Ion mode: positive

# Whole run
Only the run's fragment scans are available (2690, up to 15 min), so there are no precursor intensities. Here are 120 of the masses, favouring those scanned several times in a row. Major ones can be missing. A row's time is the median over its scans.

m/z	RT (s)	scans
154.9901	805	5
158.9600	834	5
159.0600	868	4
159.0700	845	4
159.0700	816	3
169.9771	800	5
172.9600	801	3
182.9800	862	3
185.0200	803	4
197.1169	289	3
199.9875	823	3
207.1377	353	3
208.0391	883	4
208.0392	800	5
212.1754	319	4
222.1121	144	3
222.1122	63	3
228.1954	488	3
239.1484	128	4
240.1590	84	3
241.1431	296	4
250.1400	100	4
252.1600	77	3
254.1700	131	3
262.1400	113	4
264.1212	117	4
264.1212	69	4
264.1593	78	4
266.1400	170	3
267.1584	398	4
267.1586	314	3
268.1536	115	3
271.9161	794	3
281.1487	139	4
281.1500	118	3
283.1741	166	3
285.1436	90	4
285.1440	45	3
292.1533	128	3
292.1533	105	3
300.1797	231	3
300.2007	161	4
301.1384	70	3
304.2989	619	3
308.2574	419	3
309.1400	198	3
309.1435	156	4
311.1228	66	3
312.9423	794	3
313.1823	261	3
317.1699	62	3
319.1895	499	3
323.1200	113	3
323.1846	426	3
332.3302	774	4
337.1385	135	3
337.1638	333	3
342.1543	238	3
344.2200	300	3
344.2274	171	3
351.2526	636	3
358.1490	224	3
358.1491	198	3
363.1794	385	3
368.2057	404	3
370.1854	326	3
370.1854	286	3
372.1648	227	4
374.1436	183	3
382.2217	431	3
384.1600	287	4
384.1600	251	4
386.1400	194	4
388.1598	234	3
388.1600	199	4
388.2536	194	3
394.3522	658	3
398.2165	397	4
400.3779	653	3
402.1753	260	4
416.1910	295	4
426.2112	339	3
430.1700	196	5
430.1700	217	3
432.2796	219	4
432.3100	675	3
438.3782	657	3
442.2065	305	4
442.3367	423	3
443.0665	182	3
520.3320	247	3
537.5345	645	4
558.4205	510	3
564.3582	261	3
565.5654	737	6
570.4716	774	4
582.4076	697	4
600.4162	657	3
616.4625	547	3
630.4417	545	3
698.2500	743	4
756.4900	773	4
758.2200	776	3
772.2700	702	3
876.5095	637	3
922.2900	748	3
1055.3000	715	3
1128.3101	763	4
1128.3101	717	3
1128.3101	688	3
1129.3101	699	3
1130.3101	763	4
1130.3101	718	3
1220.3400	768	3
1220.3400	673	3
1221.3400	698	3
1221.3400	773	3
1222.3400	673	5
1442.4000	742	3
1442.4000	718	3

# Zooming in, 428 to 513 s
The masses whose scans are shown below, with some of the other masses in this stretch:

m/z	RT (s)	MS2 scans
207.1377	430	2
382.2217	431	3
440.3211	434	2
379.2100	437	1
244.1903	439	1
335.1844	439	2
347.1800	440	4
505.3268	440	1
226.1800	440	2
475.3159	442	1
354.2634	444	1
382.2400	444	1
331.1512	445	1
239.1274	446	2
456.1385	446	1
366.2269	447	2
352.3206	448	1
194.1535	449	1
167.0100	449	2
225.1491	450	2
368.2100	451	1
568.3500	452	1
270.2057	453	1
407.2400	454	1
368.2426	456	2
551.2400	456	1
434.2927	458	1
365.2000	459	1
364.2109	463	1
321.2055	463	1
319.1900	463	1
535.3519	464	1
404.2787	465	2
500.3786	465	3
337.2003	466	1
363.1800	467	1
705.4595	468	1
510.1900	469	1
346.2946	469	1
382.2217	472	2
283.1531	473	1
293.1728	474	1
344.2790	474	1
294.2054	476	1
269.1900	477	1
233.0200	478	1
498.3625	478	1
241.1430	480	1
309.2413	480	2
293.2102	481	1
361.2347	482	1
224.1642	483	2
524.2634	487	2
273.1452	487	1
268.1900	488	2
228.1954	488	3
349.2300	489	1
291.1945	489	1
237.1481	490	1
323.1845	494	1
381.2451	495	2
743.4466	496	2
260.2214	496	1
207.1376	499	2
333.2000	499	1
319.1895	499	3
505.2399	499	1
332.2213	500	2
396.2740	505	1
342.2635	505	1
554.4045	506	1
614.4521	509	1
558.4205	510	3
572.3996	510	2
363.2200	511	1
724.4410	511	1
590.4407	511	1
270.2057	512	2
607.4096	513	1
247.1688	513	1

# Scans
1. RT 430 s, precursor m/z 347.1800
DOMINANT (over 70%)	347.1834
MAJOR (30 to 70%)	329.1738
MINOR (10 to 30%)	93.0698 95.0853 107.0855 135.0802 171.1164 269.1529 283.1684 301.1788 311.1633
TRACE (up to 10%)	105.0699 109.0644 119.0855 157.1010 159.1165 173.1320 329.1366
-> Small ions: 173.1320 C13H17+, 171.1164 C13H15+, 159.1165 C12H15+, 157.1010 C12H13+, 135.0802 C9H11O+, 119.0855 C9H11+, 109.0644 C7H9O+, 107.0855 C8H11+, 105.0699 C8H9+, 95.0853 C7H11+, 93.0698 C7H9+.

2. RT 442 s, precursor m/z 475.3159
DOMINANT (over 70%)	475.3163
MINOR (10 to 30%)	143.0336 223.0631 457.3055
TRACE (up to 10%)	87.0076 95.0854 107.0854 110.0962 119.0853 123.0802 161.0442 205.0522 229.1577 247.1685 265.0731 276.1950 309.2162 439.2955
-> The ion is C27H43N2O5+. A better scan would help confirm this. (p = 0.91).
Assigned peaks:
- 87.0076 = C3H3O3+
- 95.0854 = C7H11+
- 107.0854 = C8H11+
- 110.0962 = C7H12N+
- 119.0853 = C9H11+
- 123.0802 = C8H11O+
- 143.0336 = C6H7O4+
- 161.0442 = C6H9O5+
- 223.0631 = C14H9NO2+•
- 229.1577 = C16H21O+
- 247.1685 = C16H23O2+
- 276.1950 = C17H26NO2+
- 309.2162 = C17H29N2O3+
- 439.2955 = C27H39N2O3+
- 457.3055 = C27H41N2O4+
- 475.3163 = C27H43N2O5+ precursor

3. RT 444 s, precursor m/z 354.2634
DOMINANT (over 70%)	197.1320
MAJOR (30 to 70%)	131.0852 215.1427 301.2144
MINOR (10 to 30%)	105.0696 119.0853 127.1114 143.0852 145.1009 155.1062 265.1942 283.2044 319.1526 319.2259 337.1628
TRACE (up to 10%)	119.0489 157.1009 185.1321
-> Tentative composition C20H36NO4+.

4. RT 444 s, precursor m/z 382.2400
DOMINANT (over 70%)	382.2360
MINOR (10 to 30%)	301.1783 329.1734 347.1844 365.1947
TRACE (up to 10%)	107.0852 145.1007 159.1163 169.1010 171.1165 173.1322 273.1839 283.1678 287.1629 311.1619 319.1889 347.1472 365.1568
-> Small ions: 173.1322 C13H17+, 171.1165 C13H15+, 169.1010 C13H13+, 159.1163 C12H15+, 107.0852 C8H11+.

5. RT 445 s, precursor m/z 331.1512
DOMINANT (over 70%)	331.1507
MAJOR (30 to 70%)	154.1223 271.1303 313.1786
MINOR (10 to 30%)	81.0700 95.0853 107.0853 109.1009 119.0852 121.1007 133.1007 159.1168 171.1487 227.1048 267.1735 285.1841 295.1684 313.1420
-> C17H24NaO5+; most likely C17H24O5 as [M+Na]+. No structure assigned. (p = 0.96).
Assigned peaks:
- 81.0700 = C6H9+
- 95.0853 = C7H11+
- 107.0853 = C8H11+
- 109.1009 = C8H13+
- 119.0852 = C9H11+
- 159.1168 = C12H15+
- 271.1303 = C15H20NaO3+
- 331.1507 = C17H24NaO5+ precursor

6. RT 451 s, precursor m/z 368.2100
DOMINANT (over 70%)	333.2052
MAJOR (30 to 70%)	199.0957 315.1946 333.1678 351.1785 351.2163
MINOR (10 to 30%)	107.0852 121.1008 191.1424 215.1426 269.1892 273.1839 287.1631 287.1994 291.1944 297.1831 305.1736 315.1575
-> Small ions: 107.0852 C8H11+.

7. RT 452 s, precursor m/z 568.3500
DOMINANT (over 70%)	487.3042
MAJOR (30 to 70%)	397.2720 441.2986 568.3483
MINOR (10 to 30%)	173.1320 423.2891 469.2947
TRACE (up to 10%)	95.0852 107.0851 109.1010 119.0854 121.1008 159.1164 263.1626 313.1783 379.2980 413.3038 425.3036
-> Small ions: 173.1320 C13H17+, 159.1164 C12H15+, 119.0854 C9H11+, 109.1010 C8H13+, 107.0851 C8H11+, 95.0852 C7H11+.

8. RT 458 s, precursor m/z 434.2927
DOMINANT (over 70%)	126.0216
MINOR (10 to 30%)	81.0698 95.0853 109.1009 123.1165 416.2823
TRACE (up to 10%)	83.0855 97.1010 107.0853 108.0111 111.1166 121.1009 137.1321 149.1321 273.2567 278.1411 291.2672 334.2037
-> A weak lead: FA 20:1;O amide of taurine, C22H43NO5S, [M+H]+. (p = 0.78).
Assigned peaks:
- 81.0698 = C6H9+
- 83.0855 = C6H11+
- 95.0853 = C7H11+
- 97.1010 = C7H13+
- 107.0853 = C8H11+
- 109.1009 = C8H13+
- 123.1165 = C9H15+
- 126.0216 = C2H8NO3S+
- 137.1321 = C10H17+
- 273.2567 = C20H33+
- 278.1411 = C12H24NO4S+
- 291.2672 = C20H35O+
- 416.2823 = C22H42NO4S+

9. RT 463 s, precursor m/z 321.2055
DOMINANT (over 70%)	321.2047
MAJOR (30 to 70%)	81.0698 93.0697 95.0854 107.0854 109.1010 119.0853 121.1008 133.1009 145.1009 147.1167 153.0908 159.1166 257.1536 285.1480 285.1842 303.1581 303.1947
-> The ion is C19H29O4+. (p = 1.00).
Assigned peaks:
- 81.0698 = C6H9+
- 93.0697 = C7H9+
- 95.0854 = C7H11+
- 107.0854 = C8H11+
- 109.1010 = C8H13+
- 119.0853 = C9H11+
- 147.1167 = C11H15+
- 153.0908 = C9H13O2+
- 159.1166 = C12H15+
- 257.1536 = C17H21O2+
- 285.1842 = C19H25O2+
- 303.1947 = C19H27O3+
- 321.2047 = C19H29O4+ precursor

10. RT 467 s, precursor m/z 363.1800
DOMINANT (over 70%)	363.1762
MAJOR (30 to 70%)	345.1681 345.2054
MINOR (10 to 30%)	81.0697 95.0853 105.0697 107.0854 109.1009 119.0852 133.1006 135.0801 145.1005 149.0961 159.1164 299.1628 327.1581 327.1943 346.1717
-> Losses from the precursor: H2O to 345.1681, 2 H2O to 327.1581, CH2O2 + H2O to 299.1628. Small ions: 159.1164 C12H15+, 149.0961 C10H13O+, 135.0801 C9H11O+, 119.0852 C9H11+, 109.1009 C8H13+, 107.0854 C8H11+, 105.0697 C8H9+, 95.0853 C7H11+, 81.0697 C6H9+.

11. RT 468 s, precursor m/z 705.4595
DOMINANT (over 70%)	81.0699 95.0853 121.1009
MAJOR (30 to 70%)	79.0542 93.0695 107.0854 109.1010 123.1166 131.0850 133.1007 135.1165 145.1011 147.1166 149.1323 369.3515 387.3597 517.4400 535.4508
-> Small ions: 149.1323 C11H17+, 147.1166 C11H15+, 135.1165 C10H15+, 131.0850 C10H11+, 123.1166 C9H15+, 109.1010 C8H13+, 107.0854 C8H11+, 95.0853 C7H11+, 93.0695 C7H9+, 81.0699 C6H9+, 79.0542 C6H7+.

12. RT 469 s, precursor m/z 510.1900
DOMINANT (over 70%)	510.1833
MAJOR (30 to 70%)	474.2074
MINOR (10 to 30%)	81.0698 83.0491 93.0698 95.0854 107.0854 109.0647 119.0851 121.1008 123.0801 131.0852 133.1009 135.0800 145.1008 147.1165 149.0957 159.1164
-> Small ions: 159.1164 C12H15+, 149.0957 C10H13O+, 147.1165 C11H15+, 135.0800 C9H11O+, 131.0852 C10H11+, 123.0801 C8H11O+, 119.0851 C9H11+, 109.0647 C7H9O+, 107.0854 C8H11+, 95.0854 C7H11+, 93.0698 C7H9+, 83.0491 C5H7O+, 81.0698 C6H9+.

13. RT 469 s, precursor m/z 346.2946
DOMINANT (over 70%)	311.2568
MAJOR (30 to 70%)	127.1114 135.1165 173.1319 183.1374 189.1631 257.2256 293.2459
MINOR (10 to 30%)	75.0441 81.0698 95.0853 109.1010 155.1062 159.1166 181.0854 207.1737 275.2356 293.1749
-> Tentative composition C19H40NO4+. The call may need more than this one scan. (p = 0.62).
Assigned peaks:
- 75.0441 = C3H7O2+
- 81.0698 = C6H9+
- 95.0853 = C7H11+
- 109.1010 = C8H13+
- 127.1114 = C8H15O+
- 135.1165 = C10H15+
- 155.1062 = C9H15O2+
- 159.1166 = C12H15+
- 173.1319 = C13H17+
- 183.1374 = C11H19O2+
- 189.1631 = C14H21+
- 257.2256 = C19H29+
- 275.2356 = C19H31O+
- 293.2459 = C19H33O2+
- 311.2568 = C19H35O3+

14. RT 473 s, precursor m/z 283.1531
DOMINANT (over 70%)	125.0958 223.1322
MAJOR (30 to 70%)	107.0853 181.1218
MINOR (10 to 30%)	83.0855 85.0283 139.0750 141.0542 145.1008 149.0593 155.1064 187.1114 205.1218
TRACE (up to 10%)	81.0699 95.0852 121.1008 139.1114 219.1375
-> C15H23O5+; most likely C15H22O5 as [M+H]+. No structure assigned. (p = 0.88).
Assigned peaks:
- 81.0699 = C6H9+
- 83.0855 = C6H11+
- 85.0283 = C4H5O2+
- 95.0852 = C7H11+
- 107.0853 = C8H11+
- 125.0958 = C8H13O+
- 139.0750 = C8H11O2+
- 139.1114 = C9H15O+
- 141.0542 = C7H9O3+
- 149.0593 = C9H9O2+
- 155.1064 = C9H15O2+
- 181.1218 = C11H17O2+
- 187.1114 = C13H15O+
- 205.1218 = C13H17O2+
- 219.1375 = C14H19O2+
- 223.1322 = C13H19O3+

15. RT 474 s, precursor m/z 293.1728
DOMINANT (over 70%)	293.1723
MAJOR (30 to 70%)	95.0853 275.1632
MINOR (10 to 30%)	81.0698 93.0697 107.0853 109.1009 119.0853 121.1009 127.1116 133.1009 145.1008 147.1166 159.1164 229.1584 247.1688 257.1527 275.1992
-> Losses from the precursor: H2O to 275.1632, 2 H2O to 257.1527. Small ions: 159.1164 C12H15+, 147.1166 C11H15+, 127.1116 C8H15O+, 119.0853 C9H11+, 109.1009 C8H13+, 107.0853 C8H11+, 95.0853 C7H11+, 93.0697 C7H9+, 81.0698 C6H9+.

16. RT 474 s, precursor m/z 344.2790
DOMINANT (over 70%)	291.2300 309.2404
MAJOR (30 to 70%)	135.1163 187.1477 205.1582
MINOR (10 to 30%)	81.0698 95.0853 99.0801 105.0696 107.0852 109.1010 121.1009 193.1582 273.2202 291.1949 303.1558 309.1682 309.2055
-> C19H38NO4+; most likely C19H34O4 as [M+NH4]+. No structure assigned.

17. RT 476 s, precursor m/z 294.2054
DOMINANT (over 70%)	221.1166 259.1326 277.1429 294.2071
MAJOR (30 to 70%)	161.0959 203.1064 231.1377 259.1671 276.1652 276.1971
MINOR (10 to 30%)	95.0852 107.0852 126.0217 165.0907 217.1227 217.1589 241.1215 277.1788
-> Tentative composition C17H28NO3+. (p = 0.62).
Assigned peaks:
- 95.0852 = C7H11+
- 107.0852 = C8H11+
- 161.0959 = C11H13O+
- 165.0907 = C10H13O2+
- 217.1227 = C14H17O2+
- 217.1589 = C15H21O+
- 221.1166 = C13H17O3+
- 231.1377 = C15H19O2+
- 277.1788 = C17H25O3+
- 294.2071 = C17H28NO3+ precursor

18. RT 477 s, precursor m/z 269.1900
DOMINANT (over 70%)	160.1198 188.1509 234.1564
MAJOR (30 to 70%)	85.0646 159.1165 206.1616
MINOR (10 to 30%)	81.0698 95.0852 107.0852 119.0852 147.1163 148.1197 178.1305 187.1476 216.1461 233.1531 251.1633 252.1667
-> Tentative composition C19H25O+. May be an in-source fragment. Some main peaks are unassigned, so the spectrum may be mixed.

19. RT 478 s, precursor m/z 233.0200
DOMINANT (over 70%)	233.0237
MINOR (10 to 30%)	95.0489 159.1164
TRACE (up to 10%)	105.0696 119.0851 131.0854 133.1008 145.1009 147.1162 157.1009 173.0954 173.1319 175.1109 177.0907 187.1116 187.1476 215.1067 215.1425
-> Small ions: 95.0489 C6H7O+.

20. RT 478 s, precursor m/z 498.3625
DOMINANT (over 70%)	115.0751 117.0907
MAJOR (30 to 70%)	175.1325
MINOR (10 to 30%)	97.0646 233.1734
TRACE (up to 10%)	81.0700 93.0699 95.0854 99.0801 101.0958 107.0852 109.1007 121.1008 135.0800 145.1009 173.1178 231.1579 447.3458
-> C24H52NO9+; most likely C24H48O9 as [M+NH4]+. No structure assigned. (p = 0.89).
Assigned peaks:
- 81.0700 = C6H9+
- 93.0699 = C7H9+
- 95.0854 = C7H11+
- 97.0646 = C6H9O+
- 99.0801 = C6H11O+
- 101.0958 = C6H13O+
- 107.0852 = C8H11+
- 109.1007 = C8H13+
- 115.0751 = C6H11O2+
- 117.0907 = C6H13O2+
- 135.0800 = C9H11O+
- 175.1325 = C9H19O3+
- 231.1579 = C12H23O4+
- 233.1734 = C12H25O4+

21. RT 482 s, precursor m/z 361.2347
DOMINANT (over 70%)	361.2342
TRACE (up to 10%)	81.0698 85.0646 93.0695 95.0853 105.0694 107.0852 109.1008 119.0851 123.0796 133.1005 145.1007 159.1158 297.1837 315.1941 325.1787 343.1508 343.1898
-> Small ions: 119.0851 C9H11+, 109.1008 C8H13+, 107.0852 C8H11+, 105.0694 C8H9+, 95.0853 C7H11+, 93.0695 C7H9+, 85.0646 C5H9O+, 81.0698 C6H9+.

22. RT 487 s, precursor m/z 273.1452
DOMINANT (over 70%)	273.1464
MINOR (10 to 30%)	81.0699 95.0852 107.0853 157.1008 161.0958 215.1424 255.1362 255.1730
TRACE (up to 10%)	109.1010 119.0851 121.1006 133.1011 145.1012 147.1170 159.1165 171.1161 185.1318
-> Tentative composition C15H22NaO3+. (p = 0.52).
Assigned peaks:
- 81.0699 = C6H9+
- 95.0852 = C7H11+
- 107.0853 = C8H11+
- 109.1010 = C8H13+
- 119.0851 = C9H11+
- 147.1170 = C11H15+
- 157.1008 = C12H13+
- 159.1165 = C12H15+
- 161.0958 = C11H13O+
- 171.1161 = C13H15+
- 185.1318 = C14H17+
- 215.1424 = C15H19O+
- 273.1464 = C15H22NaO3+ precursor

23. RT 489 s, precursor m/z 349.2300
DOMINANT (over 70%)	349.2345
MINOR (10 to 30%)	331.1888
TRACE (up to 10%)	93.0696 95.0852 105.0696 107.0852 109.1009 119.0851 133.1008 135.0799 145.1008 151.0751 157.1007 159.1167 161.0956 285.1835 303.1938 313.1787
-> Small ions: 159.1167 C12H15+, 157.1007 C12H13+, 135.0799 C9H11O+, 119.0851 C9H11+, 109.1009 C8H13+, 107.0852 C8H11+, 105.0696 C8H9+, 95.0852 C7H11+, 93.0696 C7H9+.

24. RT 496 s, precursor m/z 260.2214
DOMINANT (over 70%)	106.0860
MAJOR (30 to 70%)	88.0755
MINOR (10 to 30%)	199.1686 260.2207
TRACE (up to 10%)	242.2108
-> [M+H]+ of C14H29NO3, probably N,N-bis(2-hydroxyethyl)decanamide, CCCCCCCCCC(=O)N(CCO)CCO. (p = 0.77). Likely class: Fatty Acyls.
Structure candidates for C14H29NO3 [M+H]+, most likely first:
- N,N-bis(2-hydroxyethyl)decanamide, CCCCCCCCCC(=O)N(CCO)CCO, p=77%
- other, p=23%
Assigned peaks:
- 88.0755 = C4H10NO+
- 106.0860 = C4H12NO2+ (*N(CCO)CCO)
- 199.1686 = C12H23O2+
- 242.2108 = C14H28NO2+
- 260.2207 = C14H30NO3+ precursor

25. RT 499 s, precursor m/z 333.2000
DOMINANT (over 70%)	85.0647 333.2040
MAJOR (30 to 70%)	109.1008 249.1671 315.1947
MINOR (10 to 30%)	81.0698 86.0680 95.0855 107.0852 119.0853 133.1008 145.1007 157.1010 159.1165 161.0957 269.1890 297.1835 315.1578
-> Small ions: 159.1165 C12H15+, 157.1010 C12H13+, 119.0853 C9H11+, 109.1008 C8H13+, 107.0852 C8H11+, 95.0855 C7H11+, 85.0647 C5H9O+, 81.0698 C6H9+.

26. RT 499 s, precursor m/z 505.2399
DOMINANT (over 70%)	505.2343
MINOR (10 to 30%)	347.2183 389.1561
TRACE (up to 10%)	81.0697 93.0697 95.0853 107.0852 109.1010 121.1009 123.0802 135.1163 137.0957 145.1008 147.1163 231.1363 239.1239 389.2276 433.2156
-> Small ions: 147.1163 C11H15+, 137.0957 C9H13O+, 135.1163 C10H15+, 123.0802 C8H11O+, 109.1010 C8H13+, 107.0852 C8H11+, 95.0853 C7H11+, 93.0697 C7H9+, 81.0697 C6H9+.

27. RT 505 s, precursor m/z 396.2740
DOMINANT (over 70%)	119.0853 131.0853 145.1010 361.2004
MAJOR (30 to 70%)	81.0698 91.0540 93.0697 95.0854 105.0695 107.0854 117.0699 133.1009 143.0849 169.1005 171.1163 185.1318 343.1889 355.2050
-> C22H38NO5+; most likely C22H34O5 as [M+NH4]+. No structure assigned. (p = 0.87).
Assigned peaks:
- 81.0698 = C6H9+
- 91.0540 = C7H7+
- 93.0697 = C7H9+
- 95.0854 = C7H11+
- 105.0695 = C8H9+
- 107.0854 = C8H11+
- 117.0699 = C9H9+
- 119.0853 = C9H11+
- 131.0853 = C10H11+
- 143.0849 = C11H11+
- 169.1005 = C13H13+
- 171.1163 = C13H15+
- 185.1318 = C14H17+

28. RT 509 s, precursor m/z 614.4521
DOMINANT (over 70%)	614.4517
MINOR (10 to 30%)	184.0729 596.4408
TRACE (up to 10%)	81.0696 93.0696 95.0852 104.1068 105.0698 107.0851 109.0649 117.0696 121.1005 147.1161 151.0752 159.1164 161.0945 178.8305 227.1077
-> Losses from the precursor: H2O to 596.4408. Formula candidates: C36H60N3O5+ 0.88. Top candidate: [M+H]+ of C36H59N3O5. Under C36H60N3O5+: peaks explained: 596.4408 C36H58N3O4+, 159.1164 C12H15+, 151.0752 C9H11O2+, 147.1161 C11H15+, 117.0696 C9H9+, 109.0649 C7H9O+, 107.0851 C8H11+, 105.0698 C8H9+, 104.1068 C5H14NO+, 95.0852 C7H11+, 93.0696 C7H9+, 81.0696 C6H9+.

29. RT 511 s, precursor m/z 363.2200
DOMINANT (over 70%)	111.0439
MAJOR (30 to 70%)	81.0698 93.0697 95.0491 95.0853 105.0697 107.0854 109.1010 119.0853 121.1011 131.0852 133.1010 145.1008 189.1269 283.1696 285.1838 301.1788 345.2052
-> Small ions: 131.0852 C10H11+, 119.0853 C9H11+, 111.0439 C6H7O2+, 109.1010 C8H13+, 107.0854 C8H11+, 105.0697 C8H9+, 95.0853 C7H11+, 95.0491 C6H7O+, 93.0697 C7H9+, 81.0698 C6H9+.

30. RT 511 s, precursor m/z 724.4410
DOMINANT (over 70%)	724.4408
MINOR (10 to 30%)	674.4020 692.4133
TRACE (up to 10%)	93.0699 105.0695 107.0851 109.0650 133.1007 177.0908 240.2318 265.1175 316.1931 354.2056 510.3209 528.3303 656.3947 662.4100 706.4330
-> Losses from the precursor: CH4O to 692.4133. Small ions: 109.0650 C7H9O+, 107.0851 C8H11+, 105.0695 C8H9+, 93.0699 C7H9+.

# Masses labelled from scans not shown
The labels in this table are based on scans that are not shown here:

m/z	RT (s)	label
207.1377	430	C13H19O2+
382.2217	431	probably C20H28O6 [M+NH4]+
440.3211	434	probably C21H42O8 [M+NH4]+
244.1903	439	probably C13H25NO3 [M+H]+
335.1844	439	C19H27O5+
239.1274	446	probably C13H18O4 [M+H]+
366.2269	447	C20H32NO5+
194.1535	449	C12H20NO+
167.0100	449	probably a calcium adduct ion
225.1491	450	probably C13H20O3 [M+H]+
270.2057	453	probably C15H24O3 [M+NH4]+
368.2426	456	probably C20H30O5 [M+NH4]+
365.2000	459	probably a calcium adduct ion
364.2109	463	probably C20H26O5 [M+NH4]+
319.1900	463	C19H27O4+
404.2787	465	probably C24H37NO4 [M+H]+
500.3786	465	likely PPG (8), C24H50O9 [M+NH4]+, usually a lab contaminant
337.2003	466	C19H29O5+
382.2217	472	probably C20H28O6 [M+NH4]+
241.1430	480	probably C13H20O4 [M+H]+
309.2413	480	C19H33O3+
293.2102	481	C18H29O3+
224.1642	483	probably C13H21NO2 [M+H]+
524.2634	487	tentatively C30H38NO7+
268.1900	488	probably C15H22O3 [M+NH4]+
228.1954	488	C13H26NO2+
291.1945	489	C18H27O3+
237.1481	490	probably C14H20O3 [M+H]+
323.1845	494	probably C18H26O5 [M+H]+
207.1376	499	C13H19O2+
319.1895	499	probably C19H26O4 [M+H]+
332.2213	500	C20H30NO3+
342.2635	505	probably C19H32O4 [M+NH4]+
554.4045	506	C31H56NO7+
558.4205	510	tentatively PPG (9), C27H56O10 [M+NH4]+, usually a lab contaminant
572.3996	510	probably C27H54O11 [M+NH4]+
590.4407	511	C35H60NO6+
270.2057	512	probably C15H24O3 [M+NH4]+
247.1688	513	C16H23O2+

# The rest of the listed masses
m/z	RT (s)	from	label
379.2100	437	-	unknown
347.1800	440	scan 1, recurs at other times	unknown (perhaps background, or a peak's tail)
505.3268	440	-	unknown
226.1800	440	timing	probably [M+H-H2O]+ of the molecule that gives 244.1903 (C13H25NO3)
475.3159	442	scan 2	probably C27H43N2O5+
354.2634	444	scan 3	tentatively C20H36NO4+
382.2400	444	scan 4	unknown
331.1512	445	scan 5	probably C17H24O5 [M+Na]+
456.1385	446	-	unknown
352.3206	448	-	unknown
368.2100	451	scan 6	unknown
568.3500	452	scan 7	unknown
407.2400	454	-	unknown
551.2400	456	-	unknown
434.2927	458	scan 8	tentatively FA 20:1;O amide of taurine, C22H43NO5S [M+H]+
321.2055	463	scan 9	C19H29O4+
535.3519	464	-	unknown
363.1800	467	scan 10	unknown
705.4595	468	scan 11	unknown
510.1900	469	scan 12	unknown
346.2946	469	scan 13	tentatively C19H40NO4+
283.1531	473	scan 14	probably C15H22O5 [M+H]+
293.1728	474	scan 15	unknown
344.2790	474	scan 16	probably C19H34O4 [M+NH4]+
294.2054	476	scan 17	tentatively C17H28NO3+
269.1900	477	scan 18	tentatively C19H25O+ (the spectrum may be mixed)
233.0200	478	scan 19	unknown
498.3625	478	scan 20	probably C24H48O9 [M+NH4]+
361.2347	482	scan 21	unknown
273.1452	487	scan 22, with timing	probably [M+Na]+ of the molecule that gives 268.1900 (C15H22O3)
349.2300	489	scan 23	unknown
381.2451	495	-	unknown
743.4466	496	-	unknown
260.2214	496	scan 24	likely N,N-bis(2-hydroxyethyl)decanamide, C14H29NO3 [M+H]+, usually a lab contaminant
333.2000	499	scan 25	unknown
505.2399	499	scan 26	unknown
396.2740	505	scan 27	probably C22H34O5 [M+NH4]+
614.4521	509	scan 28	unknown
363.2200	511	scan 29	unknown
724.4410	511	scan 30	unknown
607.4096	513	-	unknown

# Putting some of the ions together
- At 439 s, 2 masses probably come from one molecule, C13H25NO3: 244.1903 [M+H]+ and 226.1800 [M+H-H2O]+.
- At 488 s, 2 masses probably come from one molecule, C15H22O3: 268.1900 [M+NH4]+ and 273.1452 [M+Na]+.